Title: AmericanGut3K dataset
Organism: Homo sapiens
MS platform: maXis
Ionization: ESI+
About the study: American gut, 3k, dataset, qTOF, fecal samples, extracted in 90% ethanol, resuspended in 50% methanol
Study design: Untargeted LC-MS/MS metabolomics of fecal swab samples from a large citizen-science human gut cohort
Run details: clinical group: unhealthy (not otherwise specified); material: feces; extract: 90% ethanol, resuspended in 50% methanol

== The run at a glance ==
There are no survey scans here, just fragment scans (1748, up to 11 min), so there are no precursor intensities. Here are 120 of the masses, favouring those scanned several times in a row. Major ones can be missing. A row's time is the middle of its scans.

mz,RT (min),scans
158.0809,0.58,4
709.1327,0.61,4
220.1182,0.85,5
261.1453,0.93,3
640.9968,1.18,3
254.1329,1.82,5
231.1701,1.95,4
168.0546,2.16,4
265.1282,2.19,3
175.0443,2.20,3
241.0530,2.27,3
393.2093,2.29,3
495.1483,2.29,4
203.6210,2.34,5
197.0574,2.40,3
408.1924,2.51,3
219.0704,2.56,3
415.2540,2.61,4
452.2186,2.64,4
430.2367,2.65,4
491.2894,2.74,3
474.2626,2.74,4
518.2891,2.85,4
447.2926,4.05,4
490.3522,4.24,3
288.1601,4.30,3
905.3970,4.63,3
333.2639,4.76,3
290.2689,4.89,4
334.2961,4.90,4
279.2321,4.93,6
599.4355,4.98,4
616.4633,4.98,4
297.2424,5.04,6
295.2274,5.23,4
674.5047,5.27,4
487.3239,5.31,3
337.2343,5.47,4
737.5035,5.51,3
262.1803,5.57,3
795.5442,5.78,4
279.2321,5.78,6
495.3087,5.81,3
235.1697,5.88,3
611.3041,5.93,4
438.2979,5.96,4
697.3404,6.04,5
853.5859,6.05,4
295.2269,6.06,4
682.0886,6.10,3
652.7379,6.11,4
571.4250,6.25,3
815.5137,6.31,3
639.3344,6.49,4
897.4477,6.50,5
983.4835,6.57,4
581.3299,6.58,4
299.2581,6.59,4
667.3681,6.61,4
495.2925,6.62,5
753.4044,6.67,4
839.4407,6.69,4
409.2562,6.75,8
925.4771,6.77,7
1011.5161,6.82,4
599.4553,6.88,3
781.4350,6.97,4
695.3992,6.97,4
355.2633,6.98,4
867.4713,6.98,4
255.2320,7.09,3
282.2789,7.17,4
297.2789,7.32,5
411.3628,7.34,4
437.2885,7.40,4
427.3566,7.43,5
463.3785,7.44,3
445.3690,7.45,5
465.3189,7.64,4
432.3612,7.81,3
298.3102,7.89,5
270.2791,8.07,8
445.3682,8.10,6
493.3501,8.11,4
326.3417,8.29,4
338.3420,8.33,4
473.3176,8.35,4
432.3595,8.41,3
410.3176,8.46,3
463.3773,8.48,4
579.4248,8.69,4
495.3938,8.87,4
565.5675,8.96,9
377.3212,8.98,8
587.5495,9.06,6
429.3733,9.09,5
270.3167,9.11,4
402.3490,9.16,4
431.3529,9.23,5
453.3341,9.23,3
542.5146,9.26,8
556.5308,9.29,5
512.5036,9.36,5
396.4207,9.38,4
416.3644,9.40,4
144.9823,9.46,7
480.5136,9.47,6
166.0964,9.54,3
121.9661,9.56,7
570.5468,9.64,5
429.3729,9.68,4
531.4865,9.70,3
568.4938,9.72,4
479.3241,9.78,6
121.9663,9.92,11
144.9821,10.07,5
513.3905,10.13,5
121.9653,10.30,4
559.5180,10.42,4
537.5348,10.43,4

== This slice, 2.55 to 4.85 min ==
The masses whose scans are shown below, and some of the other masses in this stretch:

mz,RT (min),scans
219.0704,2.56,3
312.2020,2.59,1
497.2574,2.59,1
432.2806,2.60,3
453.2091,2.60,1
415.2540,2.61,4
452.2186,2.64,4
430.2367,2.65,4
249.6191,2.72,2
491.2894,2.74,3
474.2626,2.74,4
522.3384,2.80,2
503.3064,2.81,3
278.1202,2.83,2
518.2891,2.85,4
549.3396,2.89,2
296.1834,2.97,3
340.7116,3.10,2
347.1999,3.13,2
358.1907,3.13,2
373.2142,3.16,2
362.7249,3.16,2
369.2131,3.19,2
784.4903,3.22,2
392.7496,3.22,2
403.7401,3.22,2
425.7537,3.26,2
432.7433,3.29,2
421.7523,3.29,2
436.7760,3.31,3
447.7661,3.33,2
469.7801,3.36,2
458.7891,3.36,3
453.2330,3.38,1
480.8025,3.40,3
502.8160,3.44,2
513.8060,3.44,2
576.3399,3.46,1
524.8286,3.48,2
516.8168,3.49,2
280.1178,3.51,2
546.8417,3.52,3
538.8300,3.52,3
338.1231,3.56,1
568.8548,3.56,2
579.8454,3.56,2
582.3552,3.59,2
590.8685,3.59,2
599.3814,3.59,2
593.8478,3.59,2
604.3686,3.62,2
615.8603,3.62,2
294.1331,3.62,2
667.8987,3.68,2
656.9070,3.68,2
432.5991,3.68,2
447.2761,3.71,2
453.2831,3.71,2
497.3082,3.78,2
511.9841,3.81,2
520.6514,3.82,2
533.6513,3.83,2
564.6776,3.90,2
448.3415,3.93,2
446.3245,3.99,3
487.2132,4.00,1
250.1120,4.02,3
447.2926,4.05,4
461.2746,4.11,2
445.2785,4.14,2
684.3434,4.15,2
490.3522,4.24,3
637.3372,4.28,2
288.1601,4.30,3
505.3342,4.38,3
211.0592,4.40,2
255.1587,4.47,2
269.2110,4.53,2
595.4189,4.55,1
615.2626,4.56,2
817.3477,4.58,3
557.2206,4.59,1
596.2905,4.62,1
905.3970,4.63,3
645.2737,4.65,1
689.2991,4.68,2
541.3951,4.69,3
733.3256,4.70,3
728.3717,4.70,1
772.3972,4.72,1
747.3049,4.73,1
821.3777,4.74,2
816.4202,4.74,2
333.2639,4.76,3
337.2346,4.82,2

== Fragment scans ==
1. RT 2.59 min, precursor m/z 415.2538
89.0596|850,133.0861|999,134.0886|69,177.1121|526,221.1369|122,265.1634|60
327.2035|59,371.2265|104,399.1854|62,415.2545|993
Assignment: Putatively Nonaethylene glycol (C18H38O10, [M+H]+): OCCOCCOCCOCCOCCOCCOCCOCCOCCO.
Fragment ions:
- 89.0596 C4H9O2+ (*CCOCCO)
- 177.1121 C8H17O4+ (*CCOCCOCCOCCO)
- 221.1369 C10H21O5+ (*CCOCCOCCOCCOCCO)
- 265.1634 C12H25O6+ (*CCOCCOCCOCCOCCOCCO)
- 371.2265 C16H35O9+
- 415.2545 precursor

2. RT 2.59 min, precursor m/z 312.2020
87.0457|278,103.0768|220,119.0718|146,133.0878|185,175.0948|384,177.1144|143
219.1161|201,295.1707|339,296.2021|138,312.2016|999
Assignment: Ion formula C13H30NO7+; adduct and structure open. This scan alone may not settle the call.

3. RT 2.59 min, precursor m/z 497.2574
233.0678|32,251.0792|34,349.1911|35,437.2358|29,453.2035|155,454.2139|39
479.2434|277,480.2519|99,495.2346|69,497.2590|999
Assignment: Precursor loses C2H4O2 to 437.2358. Formula: undetermined. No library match.

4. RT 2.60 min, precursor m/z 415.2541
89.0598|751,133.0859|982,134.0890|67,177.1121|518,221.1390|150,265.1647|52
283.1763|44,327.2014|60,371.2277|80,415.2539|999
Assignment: [M+H]+ of Nonaethylene glycol (C18H38O10); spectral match. OCCOCCOCCOCCOCCOCCOCCOCCOCCO.
Fragment ions:
- 89.0598 C4H9O2+ (*CCOCCO)
- 177.1121 C8H17O4+ (*CCOCCOCCOCCO)
- 221.1390 C10H21O5+ (*CCOCCOCCOCCOCCO)
- 265.1647 C12H25O6+ (*CCOCCOCCOCCOCCOCCO)
- 283.1763 C12H27O7+ (*OCCOCCOCCOCCOCCOCCO)
- 327.2014 C14H31O8+ (*OCCOCCOCCOCCOCCOCCOCCO)
- 371.2277 C16H35O9+
- 415.2539 precursor

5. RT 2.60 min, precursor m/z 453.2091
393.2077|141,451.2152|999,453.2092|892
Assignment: Appears at about the same time as scan 1, and the two masses fit one molecule, C18H38O10, as [M+H]+ there and [M+K]+ here. The ion is then C18H38KO10+.

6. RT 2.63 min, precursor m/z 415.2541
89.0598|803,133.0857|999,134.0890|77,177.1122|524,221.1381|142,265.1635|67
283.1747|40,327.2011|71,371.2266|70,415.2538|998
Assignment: Nonaethylene glycol, C18H38O10, [M+H]+, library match (level 2). SMILES OCCOCCOCCOCCOCCOCCOCCOCCOCCO.
Fragment ions:
- 89.0598 C4H9O2+ (*CCOCCO)
- 177.1122 C8H17O4+ (*CCOCCOCCOCCO)
- 221.1381 C10H21O5+ (*CCOCCOCCOCCOCCO)
- 265.1635 C12H25O6+ (*CCOCCOCCOCCOCCOCCO)
- 283.1747 C12H27O7+ (*OCCOCCOCCOCCOCCOCCO)
- 327.2011 C14H31O8+ (*OCCOCCOCCOCCOCCOCCOCCO)
- 371.2266 C16H35O9+
- 415.2538 precursor

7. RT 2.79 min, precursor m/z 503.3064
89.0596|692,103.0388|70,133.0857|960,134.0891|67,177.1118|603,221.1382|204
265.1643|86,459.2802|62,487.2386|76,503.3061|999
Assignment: Putatively undecaethylene glycol (C22H46O12, [M+H]+): OCCOCCOCCOCCOCCOCCOCCOCCOCCOCCOCCO A positional isomer or stereoisomer could give the same spectrum.
Fragment ions:
- 89.0596 C4H9O2+ (*CCOCCO)
- 177.1118 C8H17O4+ (*CCOCCOCCOCCO)
- 221.1382 C10H21O5+ (*CCOCCOCCOCCOCCO)
- 265.1643 C12H25O6+ (*CCOCCOCCOCCOCCOCCO)
- 503.3061 precursor

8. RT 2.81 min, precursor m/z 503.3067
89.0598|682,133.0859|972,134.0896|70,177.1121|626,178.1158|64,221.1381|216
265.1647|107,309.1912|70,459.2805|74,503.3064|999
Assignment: Neutral formula C22H46O12 ([M+H]+); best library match undecaethylene glycol, SMILES C(COCCOCCO)OCCOCCOCCOCCOCCOCCOCCOCCO.
Fragment ions:
- 89.0598 C4H9O2+ (*CCOCCO)
- 177.1121 C8H17O4+ (*CCOCCOCCOCCO)
- 221.1381 C10H21O5+ (*CCOCCOCCOCCOCCO)
- 265.1647 C12H25O6+ (*CCOCCOCCOCCOCCOCCO)
- 459.2805 C20H43O11+
- 503.3064 precursor

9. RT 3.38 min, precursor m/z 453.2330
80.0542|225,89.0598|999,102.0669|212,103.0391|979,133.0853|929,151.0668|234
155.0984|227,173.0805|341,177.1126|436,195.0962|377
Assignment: Ion formula C20H37O11+; adduct and structure open. Estimated probability 0.90.
Fragment ions:
- 89.0598 C4H9O2+
- 103.0391 C4H7O3+
- 173.0805 C8H13O4+
- 177.1126 C8H17O4+

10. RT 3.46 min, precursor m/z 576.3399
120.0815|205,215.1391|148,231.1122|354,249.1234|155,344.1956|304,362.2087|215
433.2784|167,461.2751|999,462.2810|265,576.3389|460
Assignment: Small ions: 120.0815 C8H10N+. Formula: undetermined. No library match.

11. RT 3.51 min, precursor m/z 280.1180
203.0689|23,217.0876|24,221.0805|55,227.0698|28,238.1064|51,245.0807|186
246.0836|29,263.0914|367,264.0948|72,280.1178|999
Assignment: Ion formula C14H18NO5+; adduct and structure open. Estimated probability 1.00.
Fragment ions:
- 203.0689 C12H11O3+
- 221.0805 C12H13O4+
- 227.0698 C14H11O3+
- 238.1064 C12H16NO4+
- 245.0807 C14H13O4+
- 263.0914 C14H15O5+
- 280.1178 precursor

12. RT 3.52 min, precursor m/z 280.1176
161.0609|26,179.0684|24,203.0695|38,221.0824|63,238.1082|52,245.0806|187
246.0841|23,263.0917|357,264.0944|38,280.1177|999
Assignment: Ion formula C14H18NO5+; adduct and structure open. Estimated probability 1.00.
Fragment ions:
- 203.0695 C12H11O3+
- 238.1082 C12H16NO4+
- 245.0806 C14H13O4+
- 263.0917 C14H15O5+
- 280.1177 precursor

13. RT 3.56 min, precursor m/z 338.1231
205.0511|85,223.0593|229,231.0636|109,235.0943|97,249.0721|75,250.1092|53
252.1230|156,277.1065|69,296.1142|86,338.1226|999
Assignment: Ion formula probably C16H20NO7+. Estimated probability 0.84.
Fragment ions:
- 223.0593 C11H11O5+
- 231.0636 C13H11O4+
- 252.1230 C13H18NO4+
- 277.1065 C15H17O5+
- 338.1226 precursor

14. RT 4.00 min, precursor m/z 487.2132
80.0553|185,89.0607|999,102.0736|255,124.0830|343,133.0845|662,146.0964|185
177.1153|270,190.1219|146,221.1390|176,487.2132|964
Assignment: Small ions: 146.0964 C10H12N+. Formula: undetermined. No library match.

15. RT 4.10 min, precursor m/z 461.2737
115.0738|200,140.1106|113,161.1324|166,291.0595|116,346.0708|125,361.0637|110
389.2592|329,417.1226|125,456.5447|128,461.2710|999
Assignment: Small ions: 161.1324 C12H17+. Formula: undetermined. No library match.

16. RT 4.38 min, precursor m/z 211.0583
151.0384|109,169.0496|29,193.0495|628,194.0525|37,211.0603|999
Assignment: [M+H]+ of C10H10O5, probably 2,4-diacetylphloroglucinol, CC(=O)c1c(O)cc(O)c(C(C)=O)c1O. Estimated probability 0.85. Likely class: Organooxygen compounds.
Fragment ions:
- 151.0384 C8H7O3+
- 169.0496 C8H9O4+
- 193.0495 C10H9O4+
- 211.0603 precursor
Ranked candidates for C10H10O5 [M+H]+:
- 2,4-diacetylphloroglucinol, CC(=O)c1c(O)cc(O)c(C(C)=O)c1O, p=85%
- something else, p=15%

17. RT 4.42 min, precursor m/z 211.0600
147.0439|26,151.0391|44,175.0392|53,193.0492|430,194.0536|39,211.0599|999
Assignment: Level 3: C10H10O5 | [M+H]+ | 2,4-diacetylphloroglucinol or isomer | c1(C(C)=O)c(O)cc(O)c(C(C)=O)c1O.
Fragment ions:
- 147.0439 C9H7O2+
- 151.0391 C8H7O3+
- 175.0392 C10H7O3+
- 193.0492 C10H9O4+
- 211.0599 precursor

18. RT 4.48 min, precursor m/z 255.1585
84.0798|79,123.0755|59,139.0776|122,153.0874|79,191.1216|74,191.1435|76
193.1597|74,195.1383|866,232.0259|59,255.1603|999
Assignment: Ion formula probably C14H23O4+. Estimated probability 0.60.
Fragment ions:
- 191.1435 C13H19O+
- 195.1383 C12H19O2+
- 255.1603 precursor

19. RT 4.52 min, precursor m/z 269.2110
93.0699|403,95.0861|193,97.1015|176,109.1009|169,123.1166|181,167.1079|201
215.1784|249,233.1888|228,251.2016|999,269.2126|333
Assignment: Ion formula C16H29O3+; adduct and structure open. Estimated probability 0.98.
Fragment ions:
- 93.0699 C7H9+
- 95.0861 C7H11+
- 97.1015 C7H13+
- 109.1009 C8H13+
- 123.1166 C9H15+
- 215.1784 C16H23+
- 233.1888 C16H25O+
- 251.2016 C16H27O2+
- 269.2126 precursor

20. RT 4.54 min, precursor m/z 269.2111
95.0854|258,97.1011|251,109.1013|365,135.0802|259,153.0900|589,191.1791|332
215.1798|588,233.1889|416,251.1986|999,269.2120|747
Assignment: Ion formula C16H29O3+; adduct and structure open. Estimated probability 0.98.
Fragment ions:
- 95.0854 C7H11+
- 97.1011 C7H13+
- 109.1013 C8H13+
- 135.0802 C9H11O+
- 153.0900 C9H13O2+
- 191.1791 C14H23+
- 215.1798 C16H23+
- 233.1889 C16H25O+
- 251.1986 C16H27O2+
- 269.2120 precursor

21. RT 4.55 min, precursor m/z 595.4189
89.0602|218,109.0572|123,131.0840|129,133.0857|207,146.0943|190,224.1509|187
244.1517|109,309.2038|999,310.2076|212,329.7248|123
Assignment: Small ions: 89.0602 C4H9O2+. Formula: undetermined. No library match.

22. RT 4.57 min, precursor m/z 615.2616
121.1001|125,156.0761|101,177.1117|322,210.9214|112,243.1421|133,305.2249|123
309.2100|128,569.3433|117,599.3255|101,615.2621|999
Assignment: Small ions: 156.0761 C6H10N3O2+. Formula: undetermined. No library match.

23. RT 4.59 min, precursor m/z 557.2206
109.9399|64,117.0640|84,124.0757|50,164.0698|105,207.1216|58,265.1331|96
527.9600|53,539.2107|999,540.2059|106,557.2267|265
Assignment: Level 4: C26H27F3N8O3 | [M+H]+.
Fragment ions:
- 164.0698 C9H10NO2+
- 539.2107 C26H26F3N8O2+
- 557.2267 precursor

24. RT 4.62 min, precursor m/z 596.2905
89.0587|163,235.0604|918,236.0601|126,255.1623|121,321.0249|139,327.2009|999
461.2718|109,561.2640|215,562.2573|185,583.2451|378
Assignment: Small ions: 89.0587 C4H9O2+. Formula: undetermined. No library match.

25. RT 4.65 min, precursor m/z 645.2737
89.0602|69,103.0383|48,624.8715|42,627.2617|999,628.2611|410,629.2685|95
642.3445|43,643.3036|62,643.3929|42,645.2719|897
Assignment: Ion formula probably C28H46NaO15+. Estimated probability 0.58.
Fragment ions:
- 89.0602 C4H9O2+
- 103.0383 C4H7O3+
- 627.2617 C28H44NaO14+
- 645.2719 precursor

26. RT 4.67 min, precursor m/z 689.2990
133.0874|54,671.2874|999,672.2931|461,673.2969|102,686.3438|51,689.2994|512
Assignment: Precursor loses H2O to 671.2874. Formula candidates: C39H46ClN2O7+, score 0.11. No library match.

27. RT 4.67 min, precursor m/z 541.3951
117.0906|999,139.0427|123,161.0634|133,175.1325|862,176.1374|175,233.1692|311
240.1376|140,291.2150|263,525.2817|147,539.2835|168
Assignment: [M+H]+ of C27H56O10, probably PPG (9), CC(O)COC(C)COC(C)COC(C)COC(C)COC(C)COC(C)COC(C)COC(C)CO.

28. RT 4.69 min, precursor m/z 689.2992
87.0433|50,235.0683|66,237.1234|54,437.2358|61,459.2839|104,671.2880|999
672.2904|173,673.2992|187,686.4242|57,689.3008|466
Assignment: Precursor loses H2O to 671.2880. Small ions: 87.0433 C4H7O2+. Formula: undetermined. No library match.

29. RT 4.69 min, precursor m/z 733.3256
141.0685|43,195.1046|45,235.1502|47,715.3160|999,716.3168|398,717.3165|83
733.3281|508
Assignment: Precursor loses H2O to 715.3160. Formula candidates: C39H46FN4O9+, score 0.50. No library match.

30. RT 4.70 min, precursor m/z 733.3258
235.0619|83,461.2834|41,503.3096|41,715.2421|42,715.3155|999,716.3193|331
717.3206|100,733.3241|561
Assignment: Precursor loses H2O to 715.3155. Formula candidates: C41H50ClN2O8+, score 0.10. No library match.

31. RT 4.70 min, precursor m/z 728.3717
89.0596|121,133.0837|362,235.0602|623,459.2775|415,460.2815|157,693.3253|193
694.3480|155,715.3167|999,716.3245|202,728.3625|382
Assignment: Small ions: 89.0596 C4H9O2+. Formula: undetermined. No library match.

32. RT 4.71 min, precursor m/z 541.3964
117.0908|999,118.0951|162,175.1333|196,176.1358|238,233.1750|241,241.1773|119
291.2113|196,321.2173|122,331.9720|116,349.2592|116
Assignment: [M+H]+ of C27H56O10, probably PPG (9), CC(O)COC(C)COC(C)COC(C)COC(C)COC(C)COC(C)COC(C)COC(C)CO. Estimated probability 0.83.
Fragment ions:
- 117.0908 C6H13O2+
- 175.1333 C9H19O3+
- 233.1750 C12H25O4+
- 291.2113 C22H27+
- 349.2592 C18H37O6+
Ranked candidates for C27H56O10 [M+H]+:
- PPG (9), CC(O)COC(C)COC(C)COC(C)COC(C)COC(C)COC(C)COC(C)COC(C)CO, p=83%
- something else, p=17%

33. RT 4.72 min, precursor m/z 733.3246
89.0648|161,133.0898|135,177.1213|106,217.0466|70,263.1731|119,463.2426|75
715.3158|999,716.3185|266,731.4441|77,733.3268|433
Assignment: Precursor loses H2O to 715.3158. Formula: undetermined. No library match.

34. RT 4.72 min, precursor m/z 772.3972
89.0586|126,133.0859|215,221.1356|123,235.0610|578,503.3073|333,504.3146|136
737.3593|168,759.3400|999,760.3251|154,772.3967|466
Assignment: Precursor loses H2O + NH3 to 737.3593. Small ions: 89.0586 C4H9O2+. Formula: undetermined. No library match.

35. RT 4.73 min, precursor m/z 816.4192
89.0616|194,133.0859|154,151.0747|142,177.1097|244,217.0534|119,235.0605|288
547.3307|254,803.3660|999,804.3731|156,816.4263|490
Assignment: Formula: undetermined. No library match.

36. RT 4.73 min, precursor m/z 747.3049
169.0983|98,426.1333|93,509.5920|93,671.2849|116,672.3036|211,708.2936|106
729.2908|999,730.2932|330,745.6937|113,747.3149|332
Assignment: Precursor loses H2O to 729.2908. Formula: undetermined. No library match.

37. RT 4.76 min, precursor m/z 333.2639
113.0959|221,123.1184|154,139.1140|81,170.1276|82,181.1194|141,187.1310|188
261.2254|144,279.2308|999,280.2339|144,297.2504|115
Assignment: Likely formula C18H36O5 ([M+H]+, ion C18H37O5+). Estimated probability 0.81.
Fragment ions:
- 113.0959 C7H13O+
- 279.2308 C18H31O2+
Ranked candidates for C18H36O5 [M+H]+:
- Isophloionolic acid, O=C(O)CCCCCCCC(O)C(O)CCCCCCCCO, p=28%
- 9,10,13-trihydroxystearic acid, CCCCCC(O)CCC(O)C(O)CCCCCCCC(=O)O, p=9%
- 9,10,12-trihydroxyoctadecanoic acid, CCCCCCC(O)CC(O)C(O)CCCCCCCC(=O)O, p=8%
- 9,10,14-trihydroxyoctadecanoic acid, CCCCC(O)CCCC(O)C(O)CCCCCCCC(=O)O, p=3%
- something else, p=52%

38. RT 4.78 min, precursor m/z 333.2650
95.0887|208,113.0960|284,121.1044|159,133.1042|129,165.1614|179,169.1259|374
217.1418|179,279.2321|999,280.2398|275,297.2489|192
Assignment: Ion formula probably C18H37O5+. This scan alone may not settle the call. Estimated probability 0.87.
Fragment ions:
- 113.0960 C7H13O+
- 217.1418 C11H21O4+
- 279.2321 C18H31O2+
Ranked candidates for C18H36O5 [M+H]+:
- Isophloionolic acid, O=C(O)CCCCCCCC(O)C(O)CCCCCCCCO, p=11%
- 9,10,12-trihydroxyoctadecanoic acid, CCCCCCC(O)CC(O)C(O)CCCCCCCC(=O)O, p=6%
- 9,10,13-trihydroxystearic acid, CCCCCC(O)CCC(O)C(O)CCCCCCCC(=O)O, p=4%
- something else, p=79%

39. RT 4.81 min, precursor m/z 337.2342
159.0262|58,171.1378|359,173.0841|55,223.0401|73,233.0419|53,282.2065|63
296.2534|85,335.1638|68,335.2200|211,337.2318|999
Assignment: Ion formula C18H34NaO4+; adduct and structure open. Another ion of the same compound would help confirm this.

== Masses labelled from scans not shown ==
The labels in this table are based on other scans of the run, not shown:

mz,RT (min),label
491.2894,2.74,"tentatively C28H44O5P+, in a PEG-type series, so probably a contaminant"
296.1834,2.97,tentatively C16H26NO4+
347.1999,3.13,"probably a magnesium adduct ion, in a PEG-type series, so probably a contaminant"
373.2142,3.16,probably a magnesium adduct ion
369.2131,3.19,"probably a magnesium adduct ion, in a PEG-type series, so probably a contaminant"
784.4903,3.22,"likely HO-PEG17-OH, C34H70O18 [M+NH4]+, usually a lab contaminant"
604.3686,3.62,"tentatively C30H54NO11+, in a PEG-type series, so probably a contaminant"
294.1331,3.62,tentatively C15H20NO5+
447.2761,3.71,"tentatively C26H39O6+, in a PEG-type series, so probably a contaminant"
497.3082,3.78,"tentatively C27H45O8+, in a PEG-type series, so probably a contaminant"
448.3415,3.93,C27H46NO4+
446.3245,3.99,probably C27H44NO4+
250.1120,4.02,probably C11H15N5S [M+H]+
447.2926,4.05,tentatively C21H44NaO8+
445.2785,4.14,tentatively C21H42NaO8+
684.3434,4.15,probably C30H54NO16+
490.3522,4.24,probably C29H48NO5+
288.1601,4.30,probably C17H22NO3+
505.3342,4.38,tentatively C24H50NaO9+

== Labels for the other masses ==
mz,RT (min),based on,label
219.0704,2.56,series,"probably an ethoxylated polymer, one of a series 44.026 Da apart in neutral mass"
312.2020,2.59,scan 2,probably C13H30NO7+
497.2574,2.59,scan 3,not assigned
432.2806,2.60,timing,"probably [M+NH4]+ of the molecule that gives 415.2540 (putatively Nonaethylene glycol), usually a lab contaminant"
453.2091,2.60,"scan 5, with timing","probably [M+K]+ of the molecule that gives 415.2540 (putatively Nonaethylene glycol), usually a lab contaminant"
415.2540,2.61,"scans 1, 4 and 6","putatively Nonaethylene glycol, C18H38O10 [M+H]+, usually a lab contaminant"
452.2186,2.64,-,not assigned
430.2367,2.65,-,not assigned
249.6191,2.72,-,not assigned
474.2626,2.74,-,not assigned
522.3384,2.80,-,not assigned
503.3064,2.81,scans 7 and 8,"putatively undecaethylene glycol, C22H46O12 [M+H]+, usually a lab contaminant"
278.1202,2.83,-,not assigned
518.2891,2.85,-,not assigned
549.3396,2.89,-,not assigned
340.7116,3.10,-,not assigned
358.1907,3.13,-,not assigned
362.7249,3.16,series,"probably an ethoxylated polymer, one of a series 44.026 Da apart in neutral mass"
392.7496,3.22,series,"probably an ethoxylated polymer, one of a series 44.026 Da apart in neutral mass"
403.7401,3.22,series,"probably an ethoxylated polymer, one of a series 44.026 Da apart in neutral mass"
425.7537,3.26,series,"probably an ethoxylated polymer, one of a series 44.026 Da apart in neutral mass"
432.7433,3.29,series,"probably an ethoxylated polymer, one of a series 44.026 Da apart in neutral mass"
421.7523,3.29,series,"probably an ethoxylated polymer, one of a series 44.026 Da apart in neutral mass"
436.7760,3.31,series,"probably an ethoxylated polymer, one of a series 44.026 Da apart in neutral mass"
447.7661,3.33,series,"probably an ethoxylated polymer, one of a series 44.026 Da apart in neutral mass"
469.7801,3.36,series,"probably an ethoxylated polymer, one of a series 44.026 Da apart in neutral mass"
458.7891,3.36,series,"probably an ethoxylated polymer, one of a series 44.026 Da apart in neutral mass"
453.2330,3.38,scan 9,C20H37O11+
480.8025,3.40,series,"probably an ethoxylated polymer, one of a series 44.026 Da apart in neutral mass"
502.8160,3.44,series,"probably an ethoxylated polymer, one of a series 44.026 Da apart in neutral mass"
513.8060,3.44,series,"probably an ethoxylated polymer, one of a series 44.026 Da apart in neutral mass"
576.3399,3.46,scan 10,not assigned
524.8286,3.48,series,"probably an ethoxylated polymer, one of a series 44.026 Da apart in neutral mass"
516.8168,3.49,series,"probably an ethoxylated polymer, one of a series 44.026 Da apart in neutral mass"
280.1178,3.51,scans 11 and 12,C14H18NO5+
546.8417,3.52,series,"probably an ethoxylated polymer, one of a series 44.026 Da apart in neutral mass"
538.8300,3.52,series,"probably an ethoxylated polymer, one of a series 44.026 Da apart in neutral mass"
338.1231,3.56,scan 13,tentatively C16H20NO7+
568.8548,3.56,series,"probably an ethoxylated polymer, one of a series 44.026 Da apart in neutral mass"
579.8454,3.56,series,"probably an ethoxylated polymer, one of a series 44.026 Da apart in neutral mass"
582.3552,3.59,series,"probably an ethoxylated polymer, one of a series 44.026 Da apart in neutral mass"
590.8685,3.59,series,"probably an ethoxylated polymer, one of a series 44.026 Da apart in neutral mass"
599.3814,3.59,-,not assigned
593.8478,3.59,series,"probably an ethoxylated polymer, one of a series 44.026 Da apart in neutral mass"
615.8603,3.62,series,"probably an ethoxylated polymer, one of a series 44.026 Da apart in neutral mass"
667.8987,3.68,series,"probably an ethoxylated polymer, one of a series 44.026 Da apart in neutral mass"
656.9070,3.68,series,"probably an ethoxylated polymer, one of a series 44.026 Da apart in neutral mass"
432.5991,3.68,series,"probably an ethoxylated polymer, one of a series 44.026 Da apart in neutral mass"
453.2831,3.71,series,"probably an ethoxylated polymer, one of a series 44.026 Da apart in neutral mass"
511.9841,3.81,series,"probably an ethoxylated polymer, one of a series 44.026 Da apart in neutral mass"
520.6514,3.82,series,"probably an ethoxylated polymer, one of a series 44.026 Da apart in neutral mass"
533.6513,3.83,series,"probably an ethoxylated polymer, one of a series 44.026 Da apart in neutral mass"
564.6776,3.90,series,"probably an ethoxylated polymer, one of a series 44.026 Da apart in neutral mass"
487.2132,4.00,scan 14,not assigned
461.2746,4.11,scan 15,not assigned
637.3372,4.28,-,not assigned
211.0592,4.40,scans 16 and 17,"likely 2,4-diacetylphloroglucinol, C10H10O5 [M+H]+"
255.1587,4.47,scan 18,tentatively C14H23O4+
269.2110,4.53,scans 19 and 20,C16H29O3+
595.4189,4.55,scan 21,not assigned
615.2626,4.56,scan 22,not assigned
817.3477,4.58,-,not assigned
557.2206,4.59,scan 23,probably C26H27F3N8O3 [M+H]+
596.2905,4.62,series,"probably an ethoxylated polymer, one of a series 44.026 Da apart in neutral mass"
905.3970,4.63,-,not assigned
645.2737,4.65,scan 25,"tentatively C28H46NaO15+, in a PEG-type series, so probably a contaminant"
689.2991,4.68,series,"probably an ethoxylated polymer, one of a series 44.026 Da apart in neutral mass"
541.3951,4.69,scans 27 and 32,"likely PPG (9), C27H56O10 [M+H]+, usually a lab contaminant"
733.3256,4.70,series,"probably an ethoxylated polymer, one of a series 44.026 Da apart in neutral mass"
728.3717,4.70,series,"probably an ethoxylated polymer, one of a series 44.026 Da apart in neutral mass"
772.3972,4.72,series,"probably an ethoxylated polymer, one of a series 44.026 Da apart in neutral mass"
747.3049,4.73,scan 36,not assigned
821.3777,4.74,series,"probably an ethoxylated polymer, one of a series 44.026 Da apart in neutral mass"
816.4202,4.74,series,"probably an ethoxylated polymer, one of a series 44.026 Da apart in neutral mass"
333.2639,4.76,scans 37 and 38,probably C18H36O5 [M+H]+
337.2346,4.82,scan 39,probably C18H34NaO4+

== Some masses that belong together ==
- At 2.61 min, 3 masses probably come from one molecule, putatively Nonaethylene glycol (C18H38O10), usually a lab contaminant: 415.2540 [M+H]+, 432.2806 [M+NH4]+ and 453.2091 [M+K]+.